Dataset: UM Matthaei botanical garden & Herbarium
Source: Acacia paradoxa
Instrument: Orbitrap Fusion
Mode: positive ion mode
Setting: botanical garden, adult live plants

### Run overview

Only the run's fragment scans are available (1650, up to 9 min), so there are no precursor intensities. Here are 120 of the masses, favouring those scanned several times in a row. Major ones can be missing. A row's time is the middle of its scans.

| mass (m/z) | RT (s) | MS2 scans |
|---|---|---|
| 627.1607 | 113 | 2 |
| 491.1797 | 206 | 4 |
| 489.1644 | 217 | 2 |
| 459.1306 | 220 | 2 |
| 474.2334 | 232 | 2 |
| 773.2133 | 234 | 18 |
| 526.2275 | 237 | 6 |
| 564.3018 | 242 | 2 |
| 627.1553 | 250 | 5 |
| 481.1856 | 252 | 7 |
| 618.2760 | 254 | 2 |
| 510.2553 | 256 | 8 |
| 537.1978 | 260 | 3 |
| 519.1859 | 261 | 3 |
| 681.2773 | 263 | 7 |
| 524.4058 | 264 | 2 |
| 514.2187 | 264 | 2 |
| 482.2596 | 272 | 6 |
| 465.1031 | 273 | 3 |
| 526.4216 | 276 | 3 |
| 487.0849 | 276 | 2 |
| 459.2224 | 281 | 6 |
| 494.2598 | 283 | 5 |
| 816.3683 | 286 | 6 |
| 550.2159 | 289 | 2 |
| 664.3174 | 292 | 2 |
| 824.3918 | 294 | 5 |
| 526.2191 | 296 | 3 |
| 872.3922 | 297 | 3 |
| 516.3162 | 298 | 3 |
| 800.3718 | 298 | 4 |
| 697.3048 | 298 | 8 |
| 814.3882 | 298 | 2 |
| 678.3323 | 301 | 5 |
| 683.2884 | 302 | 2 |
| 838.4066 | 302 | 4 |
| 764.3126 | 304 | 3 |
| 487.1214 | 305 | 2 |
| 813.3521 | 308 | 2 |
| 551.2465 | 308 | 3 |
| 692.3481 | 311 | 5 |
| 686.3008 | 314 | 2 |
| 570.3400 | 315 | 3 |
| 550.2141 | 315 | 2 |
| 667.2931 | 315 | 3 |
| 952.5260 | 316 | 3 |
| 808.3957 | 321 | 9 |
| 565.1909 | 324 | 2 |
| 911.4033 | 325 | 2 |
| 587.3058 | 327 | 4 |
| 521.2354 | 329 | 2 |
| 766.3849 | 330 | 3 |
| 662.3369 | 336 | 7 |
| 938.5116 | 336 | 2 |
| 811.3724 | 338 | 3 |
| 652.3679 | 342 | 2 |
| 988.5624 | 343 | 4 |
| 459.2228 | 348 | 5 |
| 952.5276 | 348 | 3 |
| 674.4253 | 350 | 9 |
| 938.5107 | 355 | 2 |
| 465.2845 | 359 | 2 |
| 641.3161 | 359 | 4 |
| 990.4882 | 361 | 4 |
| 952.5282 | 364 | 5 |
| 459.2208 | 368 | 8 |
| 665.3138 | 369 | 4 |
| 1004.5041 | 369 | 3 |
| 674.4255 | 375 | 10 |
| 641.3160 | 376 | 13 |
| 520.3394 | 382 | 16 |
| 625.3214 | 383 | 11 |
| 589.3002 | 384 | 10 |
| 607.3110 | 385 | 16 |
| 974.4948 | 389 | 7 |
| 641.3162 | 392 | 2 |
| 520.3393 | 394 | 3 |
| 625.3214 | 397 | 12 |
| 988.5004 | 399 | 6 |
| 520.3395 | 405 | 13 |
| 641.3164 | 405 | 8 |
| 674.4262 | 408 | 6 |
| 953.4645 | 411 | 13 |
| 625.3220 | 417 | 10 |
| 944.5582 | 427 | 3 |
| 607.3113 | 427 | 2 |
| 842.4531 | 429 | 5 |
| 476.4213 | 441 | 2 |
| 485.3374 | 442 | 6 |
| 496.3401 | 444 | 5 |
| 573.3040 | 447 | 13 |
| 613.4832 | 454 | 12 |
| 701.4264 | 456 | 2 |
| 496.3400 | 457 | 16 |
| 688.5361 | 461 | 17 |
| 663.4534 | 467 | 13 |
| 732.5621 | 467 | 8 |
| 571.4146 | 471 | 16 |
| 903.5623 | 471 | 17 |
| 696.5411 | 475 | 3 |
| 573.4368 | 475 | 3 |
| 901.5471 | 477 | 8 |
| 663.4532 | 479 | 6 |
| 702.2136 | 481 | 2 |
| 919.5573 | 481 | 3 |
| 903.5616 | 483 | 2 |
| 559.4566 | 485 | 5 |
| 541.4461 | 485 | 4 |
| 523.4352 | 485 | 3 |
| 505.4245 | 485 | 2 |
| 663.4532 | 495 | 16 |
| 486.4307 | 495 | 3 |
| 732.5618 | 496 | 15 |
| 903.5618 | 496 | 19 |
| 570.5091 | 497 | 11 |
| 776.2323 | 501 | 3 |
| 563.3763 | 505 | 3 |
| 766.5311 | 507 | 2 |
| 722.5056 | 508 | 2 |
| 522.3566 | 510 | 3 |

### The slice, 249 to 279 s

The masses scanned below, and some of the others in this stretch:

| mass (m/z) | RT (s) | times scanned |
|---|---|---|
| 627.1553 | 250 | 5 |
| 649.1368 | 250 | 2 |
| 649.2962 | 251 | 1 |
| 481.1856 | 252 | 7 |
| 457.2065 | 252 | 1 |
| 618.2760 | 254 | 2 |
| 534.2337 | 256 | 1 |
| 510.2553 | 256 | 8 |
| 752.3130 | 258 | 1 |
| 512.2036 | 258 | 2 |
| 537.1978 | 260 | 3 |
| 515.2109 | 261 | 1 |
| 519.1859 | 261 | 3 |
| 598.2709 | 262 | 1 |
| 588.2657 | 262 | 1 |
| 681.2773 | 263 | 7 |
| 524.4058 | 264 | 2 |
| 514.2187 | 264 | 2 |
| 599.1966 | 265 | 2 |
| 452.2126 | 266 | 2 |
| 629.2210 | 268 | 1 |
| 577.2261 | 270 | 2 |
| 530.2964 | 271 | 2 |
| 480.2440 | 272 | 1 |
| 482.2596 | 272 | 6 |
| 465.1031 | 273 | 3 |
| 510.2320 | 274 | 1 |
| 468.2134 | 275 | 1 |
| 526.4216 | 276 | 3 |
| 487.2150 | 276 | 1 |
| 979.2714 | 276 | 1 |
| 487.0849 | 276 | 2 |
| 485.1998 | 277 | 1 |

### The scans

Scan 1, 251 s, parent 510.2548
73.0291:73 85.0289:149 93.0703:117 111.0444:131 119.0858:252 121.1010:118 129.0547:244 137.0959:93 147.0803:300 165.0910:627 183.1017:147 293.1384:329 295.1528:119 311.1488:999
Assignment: Ion C22H40NO12+, likely [M+NH4]+ of C22H36O12; structure open. Confidence 0.97.
Annotated peaks: 73.0291 C3H5O2+; 85.0289 C4H5O2+; 93.0703 C7H9+; 111.0444 C6H7O2+; 119.0858 C9H11+; 129.0547 C6H9O3+; 137.0959 C9H13O+; 147.0803 C10H11O+; 165.0910 C10H13O2+; 183.1017 C10H15O3+

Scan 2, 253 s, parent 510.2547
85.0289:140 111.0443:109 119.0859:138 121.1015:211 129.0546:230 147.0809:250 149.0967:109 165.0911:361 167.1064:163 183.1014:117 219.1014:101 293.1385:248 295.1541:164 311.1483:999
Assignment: Ion C22H40NO12+, likely [M+NH4]+ of C22H36O12; structure open. Confidence 0.98.
Annotated peaks: 85.0289 C4H5O2+; 111.0443 C6H7O2+; 119.0859 C9H11+; 129.0546 C6H9O3+; 147.0809 C10H11O+; 149.0967 C10H13O+; 165.0911 C10H13O2+; 167.1064 C10H15O2+; 183.1014 C10H15O3+; 219.1014 C13H15O3+

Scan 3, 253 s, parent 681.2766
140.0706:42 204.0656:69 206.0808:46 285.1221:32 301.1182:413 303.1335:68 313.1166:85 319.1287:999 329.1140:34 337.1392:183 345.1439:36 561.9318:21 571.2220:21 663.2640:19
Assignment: Tentative formulas, best first: C34H41N4O11+, score 0.16. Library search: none.

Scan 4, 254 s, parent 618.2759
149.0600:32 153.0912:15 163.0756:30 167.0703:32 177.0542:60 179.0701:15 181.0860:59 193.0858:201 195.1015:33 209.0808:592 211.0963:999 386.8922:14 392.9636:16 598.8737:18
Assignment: Ion C28H44NO14+, likely [M+NH4]+ of C28H40O14; structure open. Confidence 1.00.
Annotated peaks: 177.0542 C10H9O3+; 181.0860 C10H13O3+; 193.0858 C11H13O3+; 209.0808 C11H13O4+; 211.0963 C11H15O4+
Chance of each structure for C28H40O14 [M+NH4]+: 0.06 COc1cc(C(OC2OC(CO)C(O)C(O)C2O)C(CO)Oc2c(OC)cc(CCCO)cc2OC)cc(OC)c1O (in silico); 0.04 COc1cc(CCCO)cc(OC)c1OC(CO)C(O)c1cc(OC)c(OC2OC(CO)C(O)C(O)C2O)c(OC)c1 (in silico); 0.03 COc1cc(C(O)C(COC2OC(CO)C(O)C(O)C2O)Oc2c(OC)cc(CCCO)cc2OC)cc(OC)c1O (in silico); 0.87 something else

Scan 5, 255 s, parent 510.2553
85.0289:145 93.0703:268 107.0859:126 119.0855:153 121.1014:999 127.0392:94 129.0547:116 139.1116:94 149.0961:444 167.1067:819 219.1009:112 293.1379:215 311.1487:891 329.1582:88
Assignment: Ion C22H40NO12+, likely [M+NH4]+ of C22H36O12; structure open. Confidence 0.91.
Annotated peaks: 85.0289 C4H5O2+; 93.0703 C7H9+; 107.0859 C8H11+; 119.0855 C9H11+; 127.0392 C6H7O3+; 129.0547 C6H9O3+; 139.1116 C9H15O+; 149.0961 C10H13O+; 167.1067 C10H15O2+

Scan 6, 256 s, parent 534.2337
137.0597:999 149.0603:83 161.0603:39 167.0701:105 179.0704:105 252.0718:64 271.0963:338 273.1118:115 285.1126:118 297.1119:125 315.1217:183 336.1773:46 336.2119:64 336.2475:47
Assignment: Ion C27H36NO10+, likely [M+NH4]+ of C27H32O10; structure open. Confidence 0.96.
Annotated peaks: 137.0597 C8H9O2+; 149.0603 C9H9O2+; 167.0701 C9H11O3+; 179.0704 C10H11O3+; 252.0718 C8H14NO8+; 271.0963 C16H15O4+; 273.1118 C16H17O4+; 285.1126 C17H17O4+; 297.1119 C18H17O4+; 336.1773 C25H22N+
Chance of each structure for C27H32O10 [M+NH4]+: 0.44 COc1cc(C(O)C(CO)Oc2ccc(C(O)C(CO)c3ccc(O)c(OC)c3)cc2OC)ccc1O; 0.06 COc1cc(C(O)C(CO)Oc2ccc(C(O)C(CO)Oc3ccccc3OC)cc2OC)ccc1O; 0.50 something else

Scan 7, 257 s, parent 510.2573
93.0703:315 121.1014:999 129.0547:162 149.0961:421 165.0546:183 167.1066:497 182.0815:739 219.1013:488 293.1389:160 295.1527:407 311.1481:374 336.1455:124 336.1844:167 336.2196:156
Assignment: The ion is C22H40NO12+. A better scan would help confirm this. Confidence 0.91.
Annotated peaks: 93.0703 C7H9+; 129.0547 C6H9O3+; 149.0961 C10H13O+; 165.0546 C9H9O3+; 167.1066 C10H15O2+; 182.0815 C9H12NO3+; 219.1013 C13H15O3+

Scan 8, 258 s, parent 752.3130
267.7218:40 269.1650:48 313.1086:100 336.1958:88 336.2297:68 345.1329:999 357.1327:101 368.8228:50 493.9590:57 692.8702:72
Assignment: Ion C36H50NO16+, likely [M+NH4]+ of C36H46O16; structure open. Confidence 0.90.
Annotated peaks: 313.1086 C18H17O5+; 336.1958 C22H26NO2+; 345.1329 C19H21O6+; 357.1327 C20H21O6+

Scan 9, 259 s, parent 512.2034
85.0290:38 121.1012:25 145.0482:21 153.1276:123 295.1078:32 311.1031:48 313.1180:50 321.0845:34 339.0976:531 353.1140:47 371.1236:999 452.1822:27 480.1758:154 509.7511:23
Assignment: Ion formula probably C23H34N3O8S+. A better scan would help confirm this.

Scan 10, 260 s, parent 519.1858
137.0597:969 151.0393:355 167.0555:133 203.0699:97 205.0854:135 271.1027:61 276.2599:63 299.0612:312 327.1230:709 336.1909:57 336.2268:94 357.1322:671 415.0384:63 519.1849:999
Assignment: The ion is C26H31O11+. Confidence 0.99.
Annotated peaks: 137.0597 C8H9O2+; 151.0393 C8H7O3+; 167.0555 C5H11O6+; 203.0699 C12H11O3+; 271.1027 C9H19O9+; 299.0612 C9H15O11+; 327.1230 C19H19O5+; 519.1849 precursor
Chance of each structure for C26H32O12 [M+H-H2O]+: 0.09 1-Hydroxypinoresinol 1-O-glucoside, COc1cc(C2OCC3(OC4OC(CO)C(O)C(O)C4O)C(c4ccc(O)c(OC)c4)OCC23)ccc1O; 0.08 8-Hydroxypinoresinol 4'-glucoside, COc1cc(C2OCC3C(c4ccc(OC5OC(CO)C(O)C(O)C5O)c(OC)c4)OCC23O)ccc1O; 0.83 something else

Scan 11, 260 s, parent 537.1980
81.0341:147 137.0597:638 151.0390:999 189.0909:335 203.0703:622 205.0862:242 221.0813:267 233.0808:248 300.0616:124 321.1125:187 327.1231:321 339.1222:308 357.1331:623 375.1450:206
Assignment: Ion C26H33O12+, likely [M+H]+ of C26H32O12; structure open. Confidence 0.97.
Annotated peaks: 81.0341 C5H5O+; 137.0597 C8H9O2+; 151.0390 C8H7O3+; 189.0909 C12H13O2+; 203.0703 C12H11O3+; 205.0862 C12H13O3+; 221.0813 C12H13O4+; 233.0808 C13H13O4+; 327.1231 C19H19O5+; 339.1222 C20H19O5+; 357.1331 C20H21O6+; 375.1450 C20H23O7+
Chance of each structure for C26H32O12 [M+H]+: 0.22 1-Hydroxypinoresinol 1-O-glucoside, COc1cc(C2OCC3(OC4OC(CO)C(O)C(O)C4O)C(c4ccc(O)c(OC)c4)OCC23)ccc1O; 0.07 COc1cc(C2OCC(C(=O)c3ccc(OC4OC(CO)C(O)C(O)C4O)c(OC)c3)C2CO)ccc1O; 0.71 something else

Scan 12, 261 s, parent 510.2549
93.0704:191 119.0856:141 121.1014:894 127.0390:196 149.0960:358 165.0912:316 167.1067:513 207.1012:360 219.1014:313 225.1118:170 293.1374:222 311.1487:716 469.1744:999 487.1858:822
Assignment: Ion formula probably C22H40NO12+. Confidence 0.59.
Annotated peaks: 93.0704 C7H9+; 119.0856 C9H11+; 127.0390 C6H7O3+; 149.0960 C10H13O+; 165.0912 C10H13O2+; 167.1067 C10H15O2+; 207.1012 C12H15O3+; 219.1014 C13H15O3+; 225.1118 C12H17O4+

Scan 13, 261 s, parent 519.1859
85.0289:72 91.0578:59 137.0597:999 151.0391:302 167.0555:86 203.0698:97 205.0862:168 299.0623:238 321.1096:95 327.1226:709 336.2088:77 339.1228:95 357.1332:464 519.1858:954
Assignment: Elutes with scan 11, and the two masses fit one molecule, C26H32O12, as [M+H]+ there and [M+H-H2O]+ here. That would make the ion C26H31O11+.
Annotated peaks: 85.0289 C4H5O2+; 137.0597 C8H9O2+; 151.0391 C8H7O3+; 167.0555 C5H11O6+; 203.0698 C12H11O3+; 205.0862 C12H13O3+; 299.0623 C9H15O11+; 327.1226 C19H19O5+; 339.1228 C20H19O5+; 357.1332 C20H21O6+; 519.1858 precursor
Chance of each structure for C26H32O12 [M+H-H2O]+: 0.09 1-Hydroxypinoresinol 1-O-glucoside, COc1cc(C2OCC3(OC4OC(CO)C(O)C(O)C4O)C(c4ccc(O)c(OC)c4)OCC23)ccc1O; 0.08 8-Hydroxypinoresinol 4'-glucoside, COc1cc(C2OCC3C(c4ccc(OC5OC(CO)C(O)C(O)C5O)c(OC)c4)OCC23O)ccc1O; 0.83 something else

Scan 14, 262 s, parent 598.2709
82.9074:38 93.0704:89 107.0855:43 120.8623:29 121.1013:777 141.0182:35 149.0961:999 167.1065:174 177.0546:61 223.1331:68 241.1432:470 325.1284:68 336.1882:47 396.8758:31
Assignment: Tentative formulas, best first: C25H44NO15+, score 0.87. Top candidate: [M+NH4]+ of C25H40O15. If C25H44NO15+: assigned ions: 325.1284 C16H21O7+, 241.1432 C13H21O4+, 223.1331 C13H19O3+, 177.0546 C10H9O3+, 167.1065 C10H15O2+, 149.0961 C10H13O+, 107.0855 C8H11+, 93.0704 C7H9+. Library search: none.

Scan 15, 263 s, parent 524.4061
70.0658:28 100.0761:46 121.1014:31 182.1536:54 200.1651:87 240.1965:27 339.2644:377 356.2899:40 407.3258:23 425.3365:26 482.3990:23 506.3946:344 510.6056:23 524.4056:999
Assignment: Ion formula probably C29H54N3O5+. Confidence 0.61.
Annotated peaks: 70.0658 C4H8N+; 100.0761 C5H10NO+; 182.1536 C11H20NO+; 200.1651 C11H22NO2+; 240.1965 C14H26NO2+; 339.2644 C19H35N2O3+; 356.2899 C19H38N3O3+; 407.3258 C24H43N2O3+; 425.3365 C24H45N2O4+ (C5H9NO lost); 506.3946 C29H52N3O4+ (H2O lost); 524.4056 precursor

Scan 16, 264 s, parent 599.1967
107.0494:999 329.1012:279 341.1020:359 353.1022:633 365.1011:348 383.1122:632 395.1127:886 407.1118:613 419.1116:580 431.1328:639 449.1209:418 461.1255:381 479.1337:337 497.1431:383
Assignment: [M+H]+ of C27H34O15, probably Phloretin + C-Hex, C-Hex, O=C(CCc1ccc(O)cc1)c1c(O)c(C2OC(CO)C(O)C(O)C2O)c(O)c(C2OC(CO)C(O)C(O)C2O)c1O. Confidence 0.74.
Annotated peaks: 107.0494 C7H7O+ hydroxybenzyl; 329.1012 C18H17O6+; 341.1020 C19H17O6+; 419.1116 C24H19O7+; 431.1328 C22H23O9+; 479.1337 C26H23O9+; 497.1431 C26H25O10+
Chance of each structure for C27H34O15 [M+H]+: 0.74 Phloretin + C-Hex, C-Hex, O=C(CCc1ccc(O)cc1)c1c(O)c(C2OC(CO)C(O)C(O)C2O)c(O)c(C2OC(CO)C(O)C(O)C2O)c1O; 0.04 O=C(CCc1cc(C2OC(CO)C(O)C(O)C2O)c(O)c(C2OC(CO)C(O)C(O)C2O)c1)c1c(O)cc(O)cc1O; 0.22 something else

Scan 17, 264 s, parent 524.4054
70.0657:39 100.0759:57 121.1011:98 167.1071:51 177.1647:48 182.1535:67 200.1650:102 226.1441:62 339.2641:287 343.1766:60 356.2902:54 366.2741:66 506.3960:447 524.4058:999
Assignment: Neutral losses: H2O to 506.3960. Tentative formulas, best first: C29H54N3O5+, score 0.82. Top candidate: [M+H]+ of C29H53N3O5. If C29H54N3O5+: fragments: 506.3960 C29H52N3O4+, 356.2902 C19H38N3O3+, 339.2641 C19H35N2O3+, 226.1441 C12H20NO3+, 200.1650 C11H22NO2+, 182.1535 C11H20NO+, 177.1647 C13H21+, 167.1071 C10H15O2+, 100.0759 C5H10NO+, 70.0657 C4H8N+. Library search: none.

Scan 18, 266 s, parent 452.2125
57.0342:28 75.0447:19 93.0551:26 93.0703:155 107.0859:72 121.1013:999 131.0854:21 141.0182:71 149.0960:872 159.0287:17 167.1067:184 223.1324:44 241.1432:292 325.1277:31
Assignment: Ion C19H34NO11+, likely [M+NH4]+ of C19H30O11; structure open. Confidence 0.98.
Annotated peaks: 93.0703 C7H9+; 107.0859 C8H11+; 141.0182 C6H5O4+; 149.0960 C10H13O+; 167.1067 C10H15O2+; 223.1324 C13H19O3+; 241.1432 C13H21O4+

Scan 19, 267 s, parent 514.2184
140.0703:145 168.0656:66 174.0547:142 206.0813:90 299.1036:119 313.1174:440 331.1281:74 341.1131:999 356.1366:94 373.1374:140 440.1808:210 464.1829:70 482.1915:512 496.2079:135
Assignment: Neutral losses: H2O to 496.2079. Tentative formulas, best first: C26H32N3O8+, score 0.39. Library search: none.

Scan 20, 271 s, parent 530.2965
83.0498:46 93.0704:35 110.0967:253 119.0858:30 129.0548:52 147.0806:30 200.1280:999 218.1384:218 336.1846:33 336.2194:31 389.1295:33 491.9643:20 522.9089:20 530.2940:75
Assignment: The ion is C26H44NO10+. A better scan would help confirm this. Confidence 0.93.
Annotated peaks: 83.0498 C5H7O+; 129.0548 C6H9O3+; 200.1280 C10H18NO3+; 218.1384 C10H20NO4+; 530.2940 precursor

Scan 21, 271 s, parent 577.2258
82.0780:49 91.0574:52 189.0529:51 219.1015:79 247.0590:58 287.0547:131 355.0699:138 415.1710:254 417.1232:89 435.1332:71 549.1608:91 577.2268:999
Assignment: Ion formula probably C27H38NaO12+. A better scan would help confirm this.

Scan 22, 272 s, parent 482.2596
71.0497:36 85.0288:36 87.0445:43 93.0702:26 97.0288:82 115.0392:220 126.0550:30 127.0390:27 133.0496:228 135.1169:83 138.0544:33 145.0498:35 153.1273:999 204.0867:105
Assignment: Ion C21H40NO11+, likely [M+NH4]+ of C21H36O11; structure open. Confidence 0.99.
Annotated peaks: 87.0445 C4H7O2+; 97.0288 C5H5O2+; 115.0392 C5H7O3+; 133.0496 C5H9O4+; 135.1169 C10H15+; 153.1273 C10H17O+; 204.0867 C8H14NO5+

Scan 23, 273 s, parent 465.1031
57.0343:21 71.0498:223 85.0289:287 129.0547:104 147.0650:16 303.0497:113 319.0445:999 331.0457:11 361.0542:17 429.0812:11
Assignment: Putatively Myricitrin (C21H20O12, [M+H]+): CC1OC(Oc2c(-c3cc(O)c(O)c(O)c3)oc3cc(O)cc(O)c3c2=O)C(O)C(O)C1O A positional isomer or stereoisomer could give the same spectrum.
Annotated peaks: 57.0343 C3H5O+; 71.0498 C4H7O+; 85.0289 C4H5O2+; 129.0547 C6H9O3+; 303.0497 C15H11O7+; 319.0445 C15H11O8+; 331.0457 C16H11O8+; 429.0812 C21H17O10+ (2 H2O lost)

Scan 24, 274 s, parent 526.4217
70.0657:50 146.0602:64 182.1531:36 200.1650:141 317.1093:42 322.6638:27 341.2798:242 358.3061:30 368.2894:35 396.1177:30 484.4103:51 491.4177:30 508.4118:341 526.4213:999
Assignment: Ion formula probably C29H56N3O5+. Confidence 0.58.
Annotated peaks: 70.0657 C4H8N+; 146.0602 C9H8NO+; 200.1650 C11H22NO2+; 341.2798 C19H37N2O3+; 358.3061 C19H40N3O3+; 484.4103 C27H54N3O4+ (C2H2O lost); 508.4118 C29H54N3O4+ (H2O lost); 526.4213 precursor

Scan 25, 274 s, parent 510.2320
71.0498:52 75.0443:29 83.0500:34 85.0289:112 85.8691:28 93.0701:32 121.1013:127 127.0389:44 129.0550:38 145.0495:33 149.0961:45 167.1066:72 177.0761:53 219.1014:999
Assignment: Tentatively Massonianoside B, COc1cc(C2Oc3c(O)cc(CCCO)cc3C2CO)ccc1OC1OC(C)C(O)C(O)C1O or a related isomer (C25H32O10, [M+NH4]+). A better scan would help confirm this. Confidence 0.59.
Annotated peaks: 71.0498 C4H7O+; 85.0289 C4H5O2+; 127.0389 C6H7O3+; 149.0961 C10H13O+; 167.1066 C10H15O2+; 177.0761 C7H13O5+; 219.1014 C13H15O3+
Chance of each structure for C25H32O10 [M+NH4]+: 0.27 Massonianoside B, COc1cc(C2Oc3c(O)cc(CCCO)cc3C2CO)ccc1OC1OC(C)C(O)C(O)C1O; 0.03 COc1cc(C2Oc3c(O)cc(CCCO)cc3C2COC2OC(C)C(O)C(O)C2O)ccc1O; 0.70 something else

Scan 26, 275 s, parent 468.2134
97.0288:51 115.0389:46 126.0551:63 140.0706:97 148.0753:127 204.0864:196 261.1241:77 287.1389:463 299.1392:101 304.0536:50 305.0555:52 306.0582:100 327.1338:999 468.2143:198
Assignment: Tentative formulas, best first: C25H30N3O6+, score 0.82. Top candidate: [M+H]+ of C25H29N3O6. If C25H30N3O6+: assigned ions: 327.1338 C18H19N2O4+, 299.1392 C17H19N2O3+, 287.1389 C16H19N2O3+, 261.1241 C14H17N2O3+, 204.0864 C8H14NO5+, 148.0753 C9H10NO+, 140.0706 C7H10NO2+, 126.0551 C6H8NO2+, 115.0389 C5H7O3+, 97.0288 C5H5O2+. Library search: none.

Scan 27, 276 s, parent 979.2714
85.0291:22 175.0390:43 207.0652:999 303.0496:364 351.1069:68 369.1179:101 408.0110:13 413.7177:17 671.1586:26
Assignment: Tentatively COc1cc(C=CC(=O)OCC2OC(OC3C(Oc4c(-c5ccc(O)c(O)c5)oc5cc(OC6OC(C)C(O)C(O)C6O)cc(O)c5c4=O)OC(CO)C(O)C3O)C(O)C(O)C2O)cc(OC)c1O or a related isomer (C44H50O25, [M+H]+). Confidence 0.52.
Annotated peaks: 175.0390 C10H7O3+; 207.0652 C11H11O4+; 303.0496 C15H11O7+; 351.1069 C17H19O8+; 369.1179 C17H21O9+

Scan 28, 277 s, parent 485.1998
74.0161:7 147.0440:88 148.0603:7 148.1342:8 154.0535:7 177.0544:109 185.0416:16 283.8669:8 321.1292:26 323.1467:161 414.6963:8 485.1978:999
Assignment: Ion formula probably C21H34NaO11+. Confidence 0.59.
Annotated peaks: 147.0440 C9H7O2+; 177.0544 C10H9O3+; 185.0416 C6H10NaO5+; 323.1467 C15H24NaO6+; 485.1978 precursor

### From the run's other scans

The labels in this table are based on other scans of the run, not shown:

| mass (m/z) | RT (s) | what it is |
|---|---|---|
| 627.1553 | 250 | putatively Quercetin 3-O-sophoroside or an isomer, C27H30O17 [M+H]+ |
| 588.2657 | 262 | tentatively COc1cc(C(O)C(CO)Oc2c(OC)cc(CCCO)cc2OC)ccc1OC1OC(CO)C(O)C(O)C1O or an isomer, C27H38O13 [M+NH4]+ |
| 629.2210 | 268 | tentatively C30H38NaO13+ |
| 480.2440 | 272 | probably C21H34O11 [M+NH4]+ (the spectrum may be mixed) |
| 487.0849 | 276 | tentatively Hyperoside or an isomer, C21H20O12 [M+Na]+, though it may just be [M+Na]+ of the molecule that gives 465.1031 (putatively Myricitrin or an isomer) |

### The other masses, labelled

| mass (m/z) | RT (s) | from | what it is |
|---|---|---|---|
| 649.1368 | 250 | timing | probably [M+Na]+ of the molecule that gives 627.1553 (putatively Quercetin 3-O-sophoroside or an isomer) |
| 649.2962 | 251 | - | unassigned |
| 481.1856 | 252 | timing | probably [M+H-2H2O]+ of the molecule that gives 534.2337 (C27H32O10) |
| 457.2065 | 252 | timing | probably [M+H-2H2O]+ of the molecule that gives 510.2553 (C22H36O12) |
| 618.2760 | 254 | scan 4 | probably C28H40O14 [M+NH4]+ |
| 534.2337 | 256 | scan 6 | probably C27H32O10 [M+NH4]+ |
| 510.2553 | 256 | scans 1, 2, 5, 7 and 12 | probably C22H36O12 [M+NH4]+ |
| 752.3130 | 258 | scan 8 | probably C36H46O16 [M+NH4]+ |
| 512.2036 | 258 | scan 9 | tentatively C23H34N3O8S+ |
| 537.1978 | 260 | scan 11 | probably C26H32O12 [M+H]+ |
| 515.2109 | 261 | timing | probably [M+Na]+ of the molecule that gives 510.2553 (C22H36O12) |
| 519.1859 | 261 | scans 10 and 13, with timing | probably [M+H-H2O]+ of the molecule that gives 537.1978 (C26H32O12) |
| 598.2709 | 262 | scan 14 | unassigned |
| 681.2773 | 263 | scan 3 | unassigned |
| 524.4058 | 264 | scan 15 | tentatively C29H54N3O5+ |
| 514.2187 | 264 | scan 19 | unassigned |
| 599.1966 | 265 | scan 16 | likely Phloretin + C-Hex, C-Hex, C27H34O15 [M+H]+ |
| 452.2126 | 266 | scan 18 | probably C19H30O11 [M+NH4]+ |
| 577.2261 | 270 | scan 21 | tentatively C27H38NaO12+ |
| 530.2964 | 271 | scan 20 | probably C26H44NO10+ |
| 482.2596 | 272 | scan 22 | probably C21H36O11 [M+NH4]+ |
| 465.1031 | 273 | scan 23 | putatively Myricitrin or an isomer, C21H20O12 [M+H]+ |
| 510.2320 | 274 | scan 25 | tentatively Massonianoside B or an isomer, C25H32O10 [M+NH4]+ |
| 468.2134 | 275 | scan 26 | unassigned |
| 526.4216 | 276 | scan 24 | tentatively C29H56N3O5+ |
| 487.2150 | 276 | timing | probably [M+Na]+ of the molecule that gives 482.2596 (C21H36O11) |
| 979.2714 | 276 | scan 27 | tentatively COc1cc(C=CC(=O)OCC2OC(OC3C(Oc4c(-c5ccc(O)c(O)c5)oc5cc(OC6OC(C)C(O)C(O)C6O)cc(O)c5c4=O)OC(CO)C(O)C3O)C(O)C(O)C2O)cc(OC)c1O or an isomer, C44H50O25 [M+H]+ |
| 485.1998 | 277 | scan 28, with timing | probably [M+Na]+ of the molecule that gives 480.2440 (C21H34O11) |

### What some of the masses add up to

- At 250 s, 2 masses probably come from one molecule, putatively Quercetin 3-O-sophoroside or an isomer (C27H30O17): 627.1553 [M+H]+ and 649.1368 [M+Na]+.
- At 256 s, 2 masses probably come from one molecule, C27H32O10: 534.2337 [M+NH4]+ and 481.1856 [M+H-2H2O]+.
- At 256 s, 3 masses probably come from one molecule, C22H36O12: 510.2553 [M+NH4]+, 515.2109 [M+Na]+ and 457.2065 [M+H-2H2O]+.
- At 260 s, 2 masses probably come from one molecule, C26H32O12: 537.1978 [M+H]+ and 519.1859 [M+H-H2O]+.
- At 272 s, 2 masses probably come from one molecule, C21H34O11: 480.2440 [M+NH4]+ and 485.1998 [M+Na]+.
- At 272 s, 2 masses probably come from one molecule, C21H36O11: 482.2596 [M+NH4]+ and 487.2150 [M+Na]+.